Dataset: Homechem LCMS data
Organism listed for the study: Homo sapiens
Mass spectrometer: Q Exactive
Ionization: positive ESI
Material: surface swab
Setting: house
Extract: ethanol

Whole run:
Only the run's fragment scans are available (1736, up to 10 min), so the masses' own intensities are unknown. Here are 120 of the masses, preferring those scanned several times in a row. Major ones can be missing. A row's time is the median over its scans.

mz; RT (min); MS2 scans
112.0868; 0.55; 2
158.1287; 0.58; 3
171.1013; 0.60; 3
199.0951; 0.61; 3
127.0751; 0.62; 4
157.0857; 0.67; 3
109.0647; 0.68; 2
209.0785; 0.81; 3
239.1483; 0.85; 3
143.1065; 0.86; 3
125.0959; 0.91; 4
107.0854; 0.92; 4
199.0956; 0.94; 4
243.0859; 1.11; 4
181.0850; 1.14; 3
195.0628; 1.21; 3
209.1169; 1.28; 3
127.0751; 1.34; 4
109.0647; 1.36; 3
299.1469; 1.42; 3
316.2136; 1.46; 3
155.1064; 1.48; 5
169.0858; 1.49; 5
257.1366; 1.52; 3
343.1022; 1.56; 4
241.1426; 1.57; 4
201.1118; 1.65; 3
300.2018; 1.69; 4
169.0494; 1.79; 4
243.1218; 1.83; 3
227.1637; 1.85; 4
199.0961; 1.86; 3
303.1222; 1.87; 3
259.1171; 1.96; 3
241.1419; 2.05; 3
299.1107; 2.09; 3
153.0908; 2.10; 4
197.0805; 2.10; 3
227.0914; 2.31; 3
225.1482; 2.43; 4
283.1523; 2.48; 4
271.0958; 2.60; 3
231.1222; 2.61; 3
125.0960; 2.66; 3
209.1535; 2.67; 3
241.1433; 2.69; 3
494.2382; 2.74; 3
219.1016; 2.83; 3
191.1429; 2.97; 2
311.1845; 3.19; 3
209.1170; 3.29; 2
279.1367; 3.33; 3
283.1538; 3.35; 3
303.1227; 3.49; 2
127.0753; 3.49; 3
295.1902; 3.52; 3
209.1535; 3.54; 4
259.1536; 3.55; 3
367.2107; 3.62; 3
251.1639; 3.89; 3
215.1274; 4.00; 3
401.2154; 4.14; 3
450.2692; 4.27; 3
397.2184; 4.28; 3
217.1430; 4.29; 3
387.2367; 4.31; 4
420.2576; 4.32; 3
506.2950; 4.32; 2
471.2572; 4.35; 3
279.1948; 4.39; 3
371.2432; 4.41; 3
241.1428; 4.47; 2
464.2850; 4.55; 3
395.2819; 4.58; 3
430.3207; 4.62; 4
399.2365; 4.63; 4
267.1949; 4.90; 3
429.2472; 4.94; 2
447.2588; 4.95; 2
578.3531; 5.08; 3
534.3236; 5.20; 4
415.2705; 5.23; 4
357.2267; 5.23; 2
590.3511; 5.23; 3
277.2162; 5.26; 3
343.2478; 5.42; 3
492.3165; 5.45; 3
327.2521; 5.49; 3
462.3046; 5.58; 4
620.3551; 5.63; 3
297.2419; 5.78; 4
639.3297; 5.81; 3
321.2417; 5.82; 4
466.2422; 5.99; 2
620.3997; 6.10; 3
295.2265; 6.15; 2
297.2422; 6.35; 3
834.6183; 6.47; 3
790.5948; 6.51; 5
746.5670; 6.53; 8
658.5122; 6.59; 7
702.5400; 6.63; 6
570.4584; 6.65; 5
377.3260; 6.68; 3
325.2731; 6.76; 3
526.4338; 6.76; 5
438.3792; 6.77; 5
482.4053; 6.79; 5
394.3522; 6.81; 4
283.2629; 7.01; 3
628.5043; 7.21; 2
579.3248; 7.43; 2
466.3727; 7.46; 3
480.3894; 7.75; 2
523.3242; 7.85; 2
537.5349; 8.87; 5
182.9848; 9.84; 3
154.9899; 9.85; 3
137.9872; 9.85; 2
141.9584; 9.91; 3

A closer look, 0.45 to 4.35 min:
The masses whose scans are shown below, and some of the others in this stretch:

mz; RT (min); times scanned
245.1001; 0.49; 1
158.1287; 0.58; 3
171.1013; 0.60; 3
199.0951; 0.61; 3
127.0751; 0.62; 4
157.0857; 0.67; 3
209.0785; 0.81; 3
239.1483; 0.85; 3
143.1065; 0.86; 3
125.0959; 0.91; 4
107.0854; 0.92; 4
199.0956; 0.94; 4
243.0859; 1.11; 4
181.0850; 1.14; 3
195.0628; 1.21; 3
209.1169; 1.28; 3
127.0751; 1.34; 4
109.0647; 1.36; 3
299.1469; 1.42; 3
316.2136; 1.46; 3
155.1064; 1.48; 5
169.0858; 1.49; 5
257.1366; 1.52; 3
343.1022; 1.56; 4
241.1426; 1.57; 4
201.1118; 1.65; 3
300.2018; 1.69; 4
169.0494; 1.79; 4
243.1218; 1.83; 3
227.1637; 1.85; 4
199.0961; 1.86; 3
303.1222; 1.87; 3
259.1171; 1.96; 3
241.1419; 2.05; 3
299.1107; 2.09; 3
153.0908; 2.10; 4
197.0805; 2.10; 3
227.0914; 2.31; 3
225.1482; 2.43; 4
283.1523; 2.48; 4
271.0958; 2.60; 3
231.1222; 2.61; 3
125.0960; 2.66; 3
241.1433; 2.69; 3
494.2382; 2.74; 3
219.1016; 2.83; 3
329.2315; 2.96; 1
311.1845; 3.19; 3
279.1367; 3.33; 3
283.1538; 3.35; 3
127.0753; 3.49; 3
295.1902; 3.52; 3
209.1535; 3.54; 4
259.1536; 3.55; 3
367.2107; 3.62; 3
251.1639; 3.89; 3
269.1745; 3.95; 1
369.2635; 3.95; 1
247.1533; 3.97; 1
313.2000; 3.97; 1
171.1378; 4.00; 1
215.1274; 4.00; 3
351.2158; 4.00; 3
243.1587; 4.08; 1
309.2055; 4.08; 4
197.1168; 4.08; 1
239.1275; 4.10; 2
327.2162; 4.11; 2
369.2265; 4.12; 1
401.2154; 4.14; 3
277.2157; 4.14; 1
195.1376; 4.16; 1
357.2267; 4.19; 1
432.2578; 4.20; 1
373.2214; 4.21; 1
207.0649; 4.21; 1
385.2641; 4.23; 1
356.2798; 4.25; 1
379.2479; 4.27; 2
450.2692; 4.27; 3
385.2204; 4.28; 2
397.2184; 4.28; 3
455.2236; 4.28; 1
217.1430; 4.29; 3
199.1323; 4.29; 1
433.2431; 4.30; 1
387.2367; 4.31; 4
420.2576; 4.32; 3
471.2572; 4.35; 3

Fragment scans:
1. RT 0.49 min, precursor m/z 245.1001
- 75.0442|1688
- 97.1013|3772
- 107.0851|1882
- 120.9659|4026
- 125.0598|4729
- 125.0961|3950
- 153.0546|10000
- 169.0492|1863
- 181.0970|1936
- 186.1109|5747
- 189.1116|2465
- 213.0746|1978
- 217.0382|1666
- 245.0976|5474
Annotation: Losses from the precursor: CH4O to 213.0746. By mass alone: 153.0546 C8H9O3+, 107.0851 C8H11+, 97.1013 C7H13+, 75.0442 C3H7O2+.

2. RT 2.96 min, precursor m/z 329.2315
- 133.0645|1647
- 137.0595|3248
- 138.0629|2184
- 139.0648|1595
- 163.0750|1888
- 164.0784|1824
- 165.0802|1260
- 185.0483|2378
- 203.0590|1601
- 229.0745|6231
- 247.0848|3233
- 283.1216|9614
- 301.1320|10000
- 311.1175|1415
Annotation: Tentative composition C18H33O5+. This ion alone may not settle the call. Some main peaks are unassigned, so the spectrum may be mixed.

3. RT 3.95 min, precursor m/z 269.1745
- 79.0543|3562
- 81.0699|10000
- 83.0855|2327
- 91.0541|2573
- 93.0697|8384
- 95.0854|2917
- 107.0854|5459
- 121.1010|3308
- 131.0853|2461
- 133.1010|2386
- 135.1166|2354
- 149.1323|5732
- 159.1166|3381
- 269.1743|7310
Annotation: Ion formula C15H25O4+; adduct and structure open. Estimated probability 1.00.
Assigned peaks: m/z 79.0543 C6H7+; m/z 81.0699 C6H9+; m/z 83.0855 C6H11+; m/z 91.0541 C7H7+; m/z 93.0697 C7H9+; m/z 95.0854 C7H11+; m/z 107.0854 C8H11+; m/z 131.0853 C10H11+; m/z 135.1166 C10H15+; m/z 149.1323 C11H17+; m/z 159.1166 C12H15+; m/z 269.1743 C15H25O4+ precursor

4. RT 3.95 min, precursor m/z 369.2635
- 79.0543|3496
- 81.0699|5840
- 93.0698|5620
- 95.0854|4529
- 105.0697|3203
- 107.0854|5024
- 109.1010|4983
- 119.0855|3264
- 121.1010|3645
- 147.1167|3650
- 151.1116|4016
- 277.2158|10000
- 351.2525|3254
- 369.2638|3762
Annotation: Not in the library, but it fragments like MG 18:2 offset by +13.9793 = +O -H2. So [M+H]+ of C21H36O5. The link is tentative.
Assigned peaks: m/z 79.0543 C6H7+; m/z 81.0699 C6H9+; m/z 93.0698 C7H9+; m/z 95.0854 C7H11+; m/z 105.0697 C8H9+; m/z 107.0854 C8H11+; m/z 109.1010 C8H13+; m/z 119.0855 C9H11+; m/z 147.1167 C11H15+; m/z 151.1116 C10H15O+; m/z 277.2158 C18H29O2+ loss of C3H8O3; m/z 351.2525 C21H35O4+ loss of H2O; m/z 369.2638 C21H37O5+ precursor

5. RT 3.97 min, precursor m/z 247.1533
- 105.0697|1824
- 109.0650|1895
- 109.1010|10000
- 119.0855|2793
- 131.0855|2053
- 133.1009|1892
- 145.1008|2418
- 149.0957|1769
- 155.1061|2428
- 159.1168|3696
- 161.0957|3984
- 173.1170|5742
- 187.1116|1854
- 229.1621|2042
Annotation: Ion C12H23O5+, likely [M+H]+ of C12H22O5; structure open. Estimated probability 0.94.
Assigned peaks: m/z 105.0697 C8H9+; m/z 109.0650 C7H9O+; m/z 109.1010 C8H13+; m/z 119.0855 C9H11+; m/z 131.0855 C10H11+; m/z 145.1008 C11H13+; m/z 149.0957 C10H13O+; m/z 155.1061 C9H15O2+ loss of C3H8O3; m/z 161.0957 C11H13O+; m/z 173.1170 C9H17O3+ loss of C3H6O2

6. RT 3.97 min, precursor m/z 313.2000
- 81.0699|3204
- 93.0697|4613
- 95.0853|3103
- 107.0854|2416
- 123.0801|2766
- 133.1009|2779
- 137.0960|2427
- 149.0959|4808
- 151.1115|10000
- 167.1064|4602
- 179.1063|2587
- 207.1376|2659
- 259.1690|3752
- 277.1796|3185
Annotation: Ion formula C17H29O5+; adduct and structure open. Estimated probability 0.97.
Assigned peaks: m/z 81.0699 C6H9+; m/z 93.0697 C7H9+; m/z 95.0853 C7H11+; m/z 107.0854 C8H11+; m/z 137.0960 C9H13O+; m/z 149.0959 C10H13O+; m/z 151.1115 C10H15O+; m/z 167.1064 C10H15O2+; m/z 179.1063 C11H15O2+; m/z 207.1376 C13H19O2+; m/z 259.1690 C17H23O2+ loss of 3 H2O; m/z 277.1796 C17H25O3+ loss of 2 H2O

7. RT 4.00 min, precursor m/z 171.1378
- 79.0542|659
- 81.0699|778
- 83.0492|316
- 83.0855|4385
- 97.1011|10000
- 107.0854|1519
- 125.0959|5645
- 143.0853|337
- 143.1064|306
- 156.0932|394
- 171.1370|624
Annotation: Ion formula C10H19O2+; adduct and structure open. Estimated probability 1.00. Class: Fatty Acyls.
Assigned peaks: m/z 79.0542 C6H7+; m/z 81.0699 C6H9+ loss of C4H10O2; m/z 83.0855 C6H11+ loss of C4H8O2; m/z 97.1011 C7H13+ loss of C3H6O2; m/z 107.0854 C8H11+; m/z 171.1370 C10H19O2+ precursor

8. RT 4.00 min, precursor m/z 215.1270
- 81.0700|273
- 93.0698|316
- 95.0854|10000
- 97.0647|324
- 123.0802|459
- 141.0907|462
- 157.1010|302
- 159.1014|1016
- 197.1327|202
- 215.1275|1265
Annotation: Ion C11H19O4+, likely [M+H]+ of C11H18O4; structure open. Estimated probability 0.90.
Assigned peaks: m/z 95.0854 C7H11+; m/z 141.0907 C8H13O2+ loss of C3H6O2; m/z 159.1014 C8H15O3+ loss of C3H4O; m/z 215.1275 C11H19O4+ precursor

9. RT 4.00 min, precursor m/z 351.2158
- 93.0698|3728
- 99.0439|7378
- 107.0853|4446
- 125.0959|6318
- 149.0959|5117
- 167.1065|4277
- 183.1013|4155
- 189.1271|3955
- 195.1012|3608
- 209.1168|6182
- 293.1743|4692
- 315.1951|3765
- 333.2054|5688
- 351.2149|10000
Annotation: Ion formula C20H31O5+; adduct and structure open. Estimated probability 1.00.
Assigned peaks: m/z 93.0698 C7H9+; m/z 99.0439 C5H7O2+; m/z 107.0853 C8H11+; m/z 149.0959 C10H13O+; m/z 167.1065 C10H15O2+; m/z 183.1013 C10H15O3+; m/z 189.1271 C13H17O+; m/z 195.1012 C11H15O3+; m/z 209.1168 C12H17O3+; m/z 293.1743 C17H25O4+ loss of C3H6O; m/z 315.1951 C20H27O3+ loss of 2 H2O; m/z 333.2054 C20H29O4+ loss of H2O; m/z 351.2149 C20H31O5+ precursor

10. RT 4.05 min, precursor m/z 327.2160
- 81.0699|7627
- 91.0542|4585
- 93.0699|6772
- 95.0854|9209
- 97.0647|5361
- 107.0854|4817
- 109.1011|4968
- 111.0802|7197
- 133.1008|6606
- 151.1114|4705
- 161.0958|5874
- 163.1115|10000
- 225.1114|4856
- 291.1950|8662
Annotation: Ion C18H31O5+, likely [M+H]+ of C18H30O5; structure open. Estimated probability 0.80.
Assigned peaks: m/z 81.0699 C6H9+; m/z 91.0542 C7H7+; m/z 93.0699 C7H9+; m/z 95.0854 C7H11+; m/z 97.0647 C6H9O+; m/z 107.0854 C8H11+; m/z 109.1011 C8H13+; m/z 111.0802 C7H11O+; m/z 151.1114 C10H15O+; m/z 161.0958 C11H13O+; m/z 163.1115 C11H15O+; m/z 225.1114 C12H17O4+; m/z 291.1950 C18H27O3+ loss of 2 H2O

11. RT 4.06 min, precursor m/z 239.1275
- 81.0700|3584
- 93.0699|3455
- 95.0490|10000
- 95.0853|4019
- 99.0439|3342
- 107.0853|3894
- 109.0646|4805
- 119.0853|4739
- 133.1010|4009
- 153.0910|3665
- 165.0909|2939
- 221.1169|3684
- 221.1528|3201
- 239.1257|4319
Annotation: Ion formula C13H19O4+; adduct and structure open. Estimated probability 0.98.
Assigned peaks: m/z 81.0700 C6H9+; m/z 93.0699 C7H9+; m/z 95.0490 C6H7O+; m/z 95.0853 C7H11+; m/z 99.0439 C5H7O2+; m/z 107.0853 C8H11+; m/z 109.0646 C7H9O+; m/z 119.0853 C9H11+; m/z 153.0910 C9H13O2+ loss of C4H6O2; m/z 165.0909 C10H13O2+ loss of C3H6O2; m/z 221.1169 C13H17O3+ loss of H2O; m/z 239.1257 C13H19O4+ precursor

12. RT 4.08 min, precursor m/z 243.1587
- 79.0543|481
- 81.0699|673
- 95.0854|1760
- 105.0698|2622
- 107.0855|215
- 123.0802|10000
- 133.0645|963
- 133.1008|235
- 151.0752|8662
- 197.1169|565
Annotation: Ion C13H23O4+, likely [M+H]+ of C13H22O4; structure open. Estimated probability 0.92.
Assigned peaks: m/z 79.0543 C6H7+; m/z 81.0699 C6H9+; m/z 95.0854 C7H11+; m/z 105.0698 C8H9+; m/z 133.0645 C9H9O+; m/z 197.1169 C11H17O3+ loss of C2H6O

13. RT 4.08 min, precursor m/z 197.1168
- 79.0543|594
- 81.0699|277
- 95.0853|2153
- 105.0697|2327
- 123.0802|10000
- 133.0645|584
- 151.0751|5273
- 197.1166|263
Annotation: Ion formula C11H17O3+; adduct and structure open. Estimated probability 1.00.
Assigned peaks: m/z 79.0543 C6H7+; m/z 95.0853 C7H11+; m/z 105.0697 C8H9+ loss of C3H8O3; m/z 133.0645 C9H9O+; m/z 151.0751 C9H11O2+ loss of C2H6O; m/z 197.1166 C11H17O3+ precursor

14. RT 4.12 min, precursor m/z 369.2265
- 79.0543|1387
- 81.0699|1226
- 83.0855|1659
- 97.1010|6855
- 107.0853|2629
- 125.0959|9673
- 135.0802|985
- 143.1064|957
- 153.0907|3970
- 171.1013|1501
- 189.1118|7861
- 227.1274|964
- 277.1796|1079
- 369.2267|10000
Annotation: Ion formula C20H33O6+; adduct and structure open. Estimated probability 1.00.
Assigned peaks: m/z 79.0543 C6H7+; m/z 81.0699 C6H9+; m/z 83.0855 C6H11+; m/z 97.1010 C7H13+; m/z 107.0853 C8H11+; m/z 143.1064 C8H15O2+; m/z 153.0907 C9H13O2+; m/z 171.1013 C9H15O3+; m/z 189.1118 C9H17O4+; m/z 227.1274 C12H19O4+; m/z 277.1796 C17H25O3+ loss of C3H8O3; m/z 369.2267 C20H33O6+ precursor

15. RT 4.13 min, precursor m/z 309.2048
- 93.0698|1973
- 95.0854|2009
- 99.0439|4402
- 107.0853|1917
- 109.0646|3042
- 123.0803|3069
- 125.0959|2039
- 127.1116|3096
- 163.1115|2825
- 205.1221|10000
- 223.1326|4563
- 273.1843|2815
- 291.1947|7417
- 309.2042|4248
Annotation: Ion formula C18H29O4+; adduct and structure open. Estimated probability 0.99.
Assigned peaks: m/z 93.0698 C7H9+; m/z 95.0854 C7H11+; m/z 99.0439 C5H7O2+; m/z 107.0853 C8H11+; m/z 109.0646 C7H9O+; m/z 127.1116 C8H15O+; m/z 163.1115 C11H15O+; m/z 205.1221 C13H17O2+; m/z 223.1326 C13H19O3+ loss of C5H10O; m/z 273.1843 C18H25O2+ loss of 2 H2O; m/z 291.1947 C18H27O3+ loss of H2O; m/z 309.2042 C18H29O4+ precursor

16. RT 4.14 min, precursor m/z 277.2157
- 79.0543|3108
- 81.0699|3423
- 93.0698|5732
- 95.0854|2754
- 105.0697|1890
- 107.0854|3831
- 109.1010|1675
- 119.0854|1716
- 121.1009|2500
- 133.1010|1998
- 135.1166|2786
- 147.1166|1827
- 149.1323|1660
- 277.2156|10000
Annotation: Ion formula C18H29O2+; adduct and structure open. Estimated probability 1.00.
Assigned peaks: m/z 79.0543 C6H7+; m/z 81.0699 C6H9+; m/z 93.0698 C7H9+; m/z 95.0854 C7H11+; m/z 105.0697 C8H9+; m/z 107.0854 C8H11+; m/z 109.1010 C8H13+; m/z 119.0854 C9H11+; m/z 135.1166 C10H15+; m/z 147.1166 C11H15+; m/z 149.1323 C11H17+; m/z 277.2156 C18H29O2+ precursor

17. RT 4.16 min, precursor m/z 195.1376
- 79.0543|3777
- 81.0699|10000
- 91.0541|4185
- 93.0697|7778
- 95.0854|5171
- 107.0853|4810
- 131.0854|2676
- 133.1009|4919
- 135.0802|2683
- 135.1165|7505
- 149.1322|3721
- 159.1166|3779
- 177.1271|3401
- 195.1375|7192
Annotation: Ion formula C12H19O2+; adduct and structure open. Estimated probability 1.00.
Assigned peaks: m/z 79.0543 C6H7+; m/z 81.0699 C6H9+; m/z 91.0541 C7H7+; m/z 93.0697 C7H9+; m/z 95.0854 C7H11+; m/z 107.0853 C8H11+ loss of C4H8O2; m/z 131.0854 C10H11+; m/z 135.1165 C10H15+ loss of C2H4O2; m/z 149.1322 C11H17+ loss of CH2O2; m/z 159.1166 C12H15+ loss of 2 H2O; m/z 177.1271 C12H17O+ loss of H2O; m/z 195.1375 C12H19O2+ precursor

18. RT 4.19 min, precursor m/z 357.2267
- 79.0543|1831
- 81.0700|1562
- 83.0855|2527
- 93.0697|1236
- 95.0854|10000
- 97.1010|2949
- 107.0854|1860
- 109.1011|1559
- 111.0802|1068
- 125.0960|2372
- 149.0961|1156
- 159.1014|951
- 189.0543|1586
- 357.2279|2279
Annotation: Ion C19H33O6+, likely [M+H]+ of C19H32O6; structure open. Estimated probability 0.78.
Assigned peaks: m/z 79.0543 C6H7+; m/z 81.0700 C6H9+; m/z 83.0855 C6H11+; m/z 93.0697 C7H9+; m/z 95.0854 C7H11+; m/z 97.1010 C7H13+; m/z 107.0854 C8H11+; m/z 109.1011 C8H13+; m/z 111.0802 C7H11O+; m/z 149.0961 C10H13O+; m/z 159.1014 C8H15O3+; m/z 189.0543 C11H9O3+; m/z 357.2279 C19H33O6+ precursor

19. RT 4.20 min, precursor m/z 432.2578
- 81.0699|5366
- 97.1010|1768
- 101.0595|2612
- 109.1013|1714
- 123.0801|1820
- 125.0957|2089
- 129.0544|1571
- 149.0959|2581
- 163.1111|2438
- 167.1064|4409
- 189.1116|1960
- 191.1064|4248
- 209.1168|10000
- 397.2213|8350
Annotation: Ion C21H38NO8+, likely [M+NH4]+ of C21H34O8; structure open. Estimated probability 0.99.
Assigned peaks: m/z 81.0699 C6H9+; m/z 97.1010 C7H13+; m/z 101.0595 C5H9O2+; m/z 109.1013 C8H13+; m/z 129.0544 C6H9O3+; m/z 149.0959 C10H13O+; m/z 163.1111 C11H15O+; m/z 167.1064 C10H15O2+; m/z 189.1116 C9H17O4+; m/z 191.1064 C12H15O2+; m/z 209.1168 C12H17O3+; m/z 397.2213 C21H33O7+ loss of H2O + NH3

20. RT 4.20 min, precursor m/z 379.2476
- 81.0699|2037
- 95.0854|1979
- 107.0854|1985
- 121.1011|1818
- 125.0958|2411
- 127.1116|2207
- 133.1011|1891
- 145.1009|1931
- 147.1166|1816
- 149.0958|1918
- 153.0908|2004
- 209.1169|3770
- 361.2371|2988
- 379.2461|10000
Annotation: Tentative composition C22H35O5+. Estimated probability 0.81.
Assigned peaks: m/z 81.0699 C6H9+; m/z 95.0854 C7H11+; m/z 107.0854 C8H11+; m/z 127.1116 C8H15O+; m/z 145.1009 C11H13+; m/z 147.1166 C11H15+; m/z 149.0958 C10H13O+; m/z 153.0908 C9H13O2+; m/z 209.1169 C12H17O3+; m/z 361.2371 C22H33O4+ loss of H2O; m/z 379.2461 C22H35O5+ precursor

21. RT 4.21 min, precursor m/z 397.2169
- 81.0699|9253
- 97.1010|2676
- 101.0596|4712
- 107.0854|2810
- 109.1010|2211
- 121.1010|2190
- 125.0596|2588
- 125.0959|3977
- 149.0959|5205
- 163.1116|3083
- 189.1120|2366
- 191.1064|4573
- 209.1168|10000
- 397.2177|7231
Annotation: By mass alone: 163.1116 C11H15O+, 149.0959 C10H13O+, 125.0596 C7H9O2+, 109.1010 C8H13+, 107.0854 C8H11+, 101.0596 C5H9O2+, 97.1010 C7H13+, 81.0699 C6H9+.

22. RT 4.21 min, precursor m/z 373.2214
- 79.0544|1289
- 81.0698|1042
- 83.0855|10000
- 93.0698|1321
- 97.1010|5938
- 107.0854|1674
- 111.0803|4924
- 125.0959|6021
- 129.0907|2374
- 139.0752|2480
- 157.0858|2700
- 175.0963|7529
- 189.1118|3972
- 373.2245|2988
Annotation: Tentative composition C19H33O7+. This ion alone may not settle the call. Estimated probability 0.74.
Assigned peaks: m/z 79.0544 C6H7+; m/z 81.0698 C6H9+; m/z 83.0855 C6H11+; m/z 93.0698 C7H9+; m/z 97.1010 C7H13+; m/z 107.0854 C8H11+; m/z 111.0803 C7H11O+; m/z 129.0907 C7H13O2+; m/z 139.0752 C8H11O2+; m/z 157.0858 C8H13O3+; m/z 175.0963 C8H15O4+; m/z 189.1118 C9H17O4+; m/z 373.2245 C19H33O7+ precursor

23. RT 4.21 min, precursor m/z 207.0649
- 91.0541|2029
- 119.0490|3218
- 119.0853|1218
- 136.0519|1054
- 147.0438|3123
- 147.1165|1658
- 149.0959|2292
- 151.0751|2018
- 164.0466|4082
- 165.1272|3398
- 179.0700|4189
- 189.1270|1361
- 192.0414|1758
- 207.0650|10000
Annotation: Ion C11H11O4+, likely [M+H]+ of C11H10O4; structure open. Estimated probability 0.91.
Assigned peaks: m/z 91.0541 C7H7+; m/z 119.0490 C8H7O+ loss of C3H4O3; m/z 119.0853 C9H11+ loss of C2O4; m/z 136.0519 C8H8O2+•; m/z 147.0438 C9H7O2+ loss of C2H4O2; m/z 151.0751 C9H11O2+ loss of C2O2; m/z 164.0466 C9H8O3+•; m/z 179.0700 C10H11O3+ loss of CO; m/z 192.0414 C10H8O4+•; m/z 207.0650 C11H11O4+ precursor

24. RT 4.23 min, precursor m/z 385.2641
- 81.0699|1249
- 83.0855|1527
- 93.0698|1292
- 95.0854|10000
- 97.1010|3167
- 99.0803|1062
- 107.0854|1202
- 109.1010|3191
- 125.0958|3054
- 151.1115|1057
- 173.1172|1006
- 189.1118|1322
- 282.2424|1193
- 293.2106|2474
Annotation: By mass alone: 173.1172 C9H17O3+, 151.1115 C10H15O+, 109.1010 C8H13+, 107.0854 C8H11+, 99.0803 C6H11O+, 97.1010 C7H13+, 95.0854 C7H11+, 93.0698 C7H9+, 83.0855 C6H11+, 81.0699 C6H9+.

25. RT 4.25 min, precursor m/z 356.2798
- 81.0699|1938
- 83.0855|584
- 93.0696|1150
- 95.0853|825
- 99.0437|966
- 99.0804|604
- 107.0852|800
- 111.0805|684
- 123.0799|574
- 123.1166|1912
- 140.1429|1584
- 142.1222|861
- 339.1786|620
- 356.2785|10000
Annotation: Tentative composition C20H38NO4+. Estimated probability 0.79.
Assigned peaks: m/z 81.0699 C6H9+; m/z 83.0855 C6H11+; m/z 93.0696 C7H9+; m/z 95.0853 C7H11+; m/z 99.0437 C5H7O2+; m/z 99.0804 C6H11O+; m/z 107.0852 C8H11+; m/z 111.0805 C7H11O+; m/z 123.1166 C9H15+; m/z 140.1429 C9H18N+; m/z 142.1222 C8H16NO+; m/z 356.2785 C20H38NO4+ precursor

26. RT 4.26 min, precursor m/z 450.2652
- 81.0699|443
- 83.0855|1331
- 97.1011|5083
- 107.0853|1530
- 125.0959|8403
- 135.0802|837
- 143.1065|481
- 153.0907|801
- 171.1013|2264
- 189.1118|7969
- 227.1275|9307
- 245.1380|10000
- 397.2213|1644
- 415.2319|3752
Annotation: By mass alone: 171.1013 C9H15O3+, 107.0853 C8H11+, 97.1011 C7H13+, 83.0855 C6H11+.

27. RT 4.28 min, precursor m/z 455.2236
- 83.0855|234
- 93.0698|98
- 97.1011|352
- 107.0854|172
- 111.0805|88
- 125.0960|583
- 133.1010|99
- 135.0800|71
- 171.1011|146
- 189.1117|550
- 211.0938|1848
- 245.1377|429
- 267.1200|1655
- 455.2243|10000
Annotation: Tentative composition C21H36NaO9+.
Assigned peaks: m/z 83.0855 C6H11+; m/z 93.0698 C7H9+; m/z 97.1011 C7H13+; m/z 107.0854 C8H11+; m/z 111.0805 C7H11O+; m/z 171.1011 C9H15O3+; m/z 189.1117 C9H17O4+; m/z 211.0938 C9H16NaO4+; m/z 245.1377 C12H21O5+; m/z 267.1200 C12H20NaO5+; m/z 455.2243 C21H36NaO9+ precursor

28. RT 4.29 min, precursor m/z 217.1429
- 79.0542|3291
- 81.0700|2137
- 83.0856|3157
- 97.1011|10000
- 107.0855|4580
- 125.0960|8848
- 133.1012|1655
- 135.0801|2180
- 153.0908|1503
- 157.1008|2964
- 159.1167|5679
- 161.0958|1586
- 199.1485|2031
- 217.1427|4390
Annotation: Ion C11H21O4+, likely [M+H]+ of C11H20O4; structure open. Estimated probability 0.91.
Assigned peaks: m/z 79.0542 C6H7+; m/z 81.0700 C6H9+; m/z 83.0856 C6H11+; m/z 97.1011 C7H13+; m/z 107.0855 C8H11+; m/z 153.0908 C9H13O2+; m/z 217.1427 C11H21O4+ precursor

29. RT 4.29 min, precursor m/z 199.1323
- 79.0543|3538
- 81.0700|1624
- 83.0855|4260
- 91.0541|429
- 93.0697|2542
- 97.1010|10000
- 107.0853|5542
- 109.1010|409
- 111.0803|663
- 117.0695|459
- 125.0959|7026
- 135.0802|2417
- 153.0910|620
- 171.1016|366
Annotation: Comes out with scan 28, and together they fit one molecule, C11H20O4, as [M+H]+ there and [M+H-H2O]+ here. The ion is then C11H19O3+.
Assigned peaks: m/z 79.0543 C6H7+; m/z 81.0700 C6H9+; m/z 83.0855 C6H11+; m/z 91.0541 C7H7+; m/z 93.0697 C7H9+; m/z 97.1010 C7H13+; m/z 107.0853 C8H11+ loss of C3H8O3; m/z 109.1010 C8H13+ loss of C3H6O3; m/z 111.0803 C7H11O+ loss of C4H8O2; m/z 117.0695 C9H9+; m/z 153.0910 C9H13O2+ loss of C2H6O
Ranked candidates for C11H20O4 [M+H-H2O]+: azelaic acid monoethyl ester, CCOC(=O)CCCCCCCC(=O)O: 0.30; something else: 0.70

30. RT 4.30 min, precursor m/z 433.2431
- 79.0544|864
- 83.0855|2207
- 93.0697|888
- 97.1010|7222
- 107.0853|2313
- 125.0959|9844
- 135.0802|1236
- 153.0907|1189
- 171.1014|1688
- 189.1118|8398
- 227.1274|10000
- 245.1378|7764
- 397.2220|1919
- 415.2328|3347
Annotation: Tentative composition C21H37O9+.
Assigned peaks: m/z 79.0544 C6H7+; m/z 83.0855 C6H11+; m/z 93.0697 C7H9+; m/z 97.1010 C7H13+; m/z 107.0853 C8H11+; m/z 153.0907 C9H13O2+; m/z 171.1014 C9H15O3+; m/z 189.1118 C9H17O4+; m/z 227.1274 C12H19O4+; m/z 245.1378 C12H21O5+; m/z 397.2220 C21H33O7+ loss of 2 H2O; m/z 415.2328 C21H35O8+ loss of H2O

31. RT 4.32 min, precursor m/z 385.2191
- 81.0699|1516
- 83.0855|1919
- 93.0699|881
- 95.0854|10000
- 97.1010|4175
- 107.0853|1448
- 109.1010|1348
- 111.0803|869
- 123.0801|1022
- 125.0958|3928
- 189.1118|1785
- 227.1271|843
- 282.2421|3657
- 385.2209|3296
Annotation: By mass alone: 111.0803 C7H11O+, 109.1010 C8H13+, 107.0853 C8H11+, 97.1010 C7H13+, 95.0854 C7H11+, 93.0699 C7H9+, 83.0855 C6H11+, 81.0699 C6H9+. Tentative formulas, best first: C18H34NaO7+ 0.24.

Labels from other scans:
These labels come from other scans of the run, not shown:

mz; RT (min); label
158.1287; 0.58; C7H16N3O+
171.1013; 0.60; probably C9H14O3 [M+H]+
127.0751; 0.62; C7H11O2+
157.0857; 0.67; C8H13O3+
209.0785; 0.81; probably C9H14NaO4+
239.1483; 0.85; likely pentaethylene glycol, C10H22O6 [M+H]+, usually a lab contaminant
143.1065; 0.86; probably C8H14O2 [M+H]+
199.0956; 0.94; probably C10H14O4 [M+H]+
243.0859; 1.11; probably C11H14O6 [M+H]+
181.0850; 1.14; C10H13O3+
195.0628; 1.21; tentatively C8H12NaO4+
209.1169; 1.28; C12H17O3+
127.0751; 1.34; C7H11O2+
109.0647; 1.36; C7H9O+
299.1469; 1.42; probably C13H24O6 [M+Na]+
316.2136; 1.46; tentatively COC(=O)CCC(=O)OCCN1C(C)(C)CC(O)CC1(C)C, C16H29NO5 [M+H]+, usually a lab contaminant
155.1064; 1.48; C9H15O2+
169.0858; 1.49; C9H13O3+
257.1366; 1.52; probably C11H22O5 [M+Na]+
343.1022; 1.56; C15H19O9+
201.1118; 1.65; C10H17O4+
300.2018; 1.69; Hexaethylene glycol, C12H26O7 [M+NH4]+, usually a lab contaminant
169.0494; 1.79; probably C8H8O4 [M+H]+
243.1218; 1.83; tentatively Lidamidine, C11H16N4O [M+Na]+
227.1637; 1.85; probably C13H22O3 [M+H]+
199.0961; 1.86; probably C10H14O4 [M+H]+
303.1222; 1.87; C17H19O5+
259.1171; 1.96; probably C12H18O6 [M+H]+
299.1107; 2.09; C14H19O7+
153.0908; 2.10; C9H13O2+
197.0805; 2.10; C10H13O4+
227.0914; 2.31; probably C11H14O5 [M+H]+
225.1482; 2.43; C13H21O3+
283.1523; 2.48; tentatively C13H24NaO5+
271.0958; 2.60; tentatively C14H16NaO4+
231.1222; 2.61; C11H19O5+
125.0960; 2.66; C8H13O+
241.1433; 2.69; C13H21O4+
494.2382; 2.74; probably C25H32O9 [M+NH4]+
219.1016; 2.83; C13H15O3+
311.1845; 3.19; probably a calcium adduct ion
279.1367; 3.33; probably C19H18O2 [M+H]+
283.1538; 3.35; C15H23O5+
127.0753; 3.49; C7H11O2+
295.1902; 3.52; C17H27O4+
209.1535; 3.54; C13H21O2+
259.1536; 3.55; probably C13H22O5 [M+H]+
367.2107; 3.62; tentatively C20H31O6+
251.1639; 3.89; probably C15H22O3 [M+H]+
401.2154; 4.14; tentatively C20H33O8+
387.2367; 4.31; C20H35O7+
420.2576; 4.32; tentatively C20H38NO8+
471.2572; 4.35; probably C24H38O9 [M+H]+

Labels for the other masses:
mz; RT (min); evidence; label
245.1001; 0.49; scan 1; not assigned
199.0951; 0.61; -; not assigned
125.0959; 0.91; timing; probably [M+H-H2O]+ of the molecule that gives 143.1065 (C8H14O2)
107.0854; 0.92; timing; probably [M+H-2H2O]+ of the molecule that gives 143.1065 (C8H14O2)
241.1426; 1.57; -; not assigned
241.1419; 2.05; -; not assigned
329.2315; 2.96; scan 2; tentatively C18H33O5+ (the spectrum may be mixed)
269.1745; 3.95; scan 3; C15H25O4+
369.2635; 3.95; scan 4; probably C21H36O5 [M+H]+
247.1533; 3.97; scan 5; probably C12H22O5 [M+H]+
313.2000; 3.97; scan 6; C17H29O5+
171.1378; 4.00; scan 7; C10H19O2+
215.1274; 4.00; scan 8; probably C11H18O4 [M+H]+
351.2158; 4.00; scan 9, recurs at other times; C20H31O5+ (perhaps background, or a peak's tail)
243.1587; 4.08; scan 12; probably C13H22O4 [M+H]+
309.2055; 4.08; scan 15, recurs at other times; C18H29O4+ (perhaps background, or a peak's tail)
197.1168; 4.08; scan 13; C11H17O3+
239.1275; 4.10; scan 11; C13H19O4+
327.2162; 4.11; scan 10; probably C18H30O5 [M+H]+
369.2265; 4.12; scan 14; C20H33O6+
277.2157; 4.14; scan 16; C18H29O2+
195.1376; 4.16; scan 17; C12H19O2+
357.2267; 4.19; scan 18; probably C19H32O6 [M+H]+
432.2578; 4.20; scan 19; probably C21H34O8 [M+NH4]+
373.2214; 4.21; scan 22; tentatively C19H33O7+
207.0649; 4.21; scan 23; probably C11H10O4 [M+H]+
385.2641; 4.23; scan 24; not assigned
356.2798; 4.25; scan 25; tentatively C20H38NO4+
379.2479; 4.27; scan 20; tentatively C22H35O5+
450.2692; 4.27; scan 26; not assigned
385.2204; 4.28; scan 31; not assigned
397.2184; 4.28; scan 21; not assigned
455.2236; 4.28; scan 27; tentatively C21H36NaO9+
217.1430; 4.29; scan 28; probably C11H20O4 [M+H]+
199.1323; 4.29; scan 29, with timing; probably [M+H-H2O]+ of the molecule that gives 217.1430 (C11H20O4)
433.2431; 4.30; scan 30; tentatively C21H37O9+

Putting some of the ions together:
- At 0.86 min, 3 masses probably come from one molecule, C8H14O2: 143.1065 [M+H]+, 125.0959 [M+H-H2O]+ and 107.0854 [M+H-2H2O]+.
- At 4.29 min, 2 masses probably come from one molecule, C11H20O4: 217.1430 [M+H]+ and 199.1323 [M+H-H2O]+.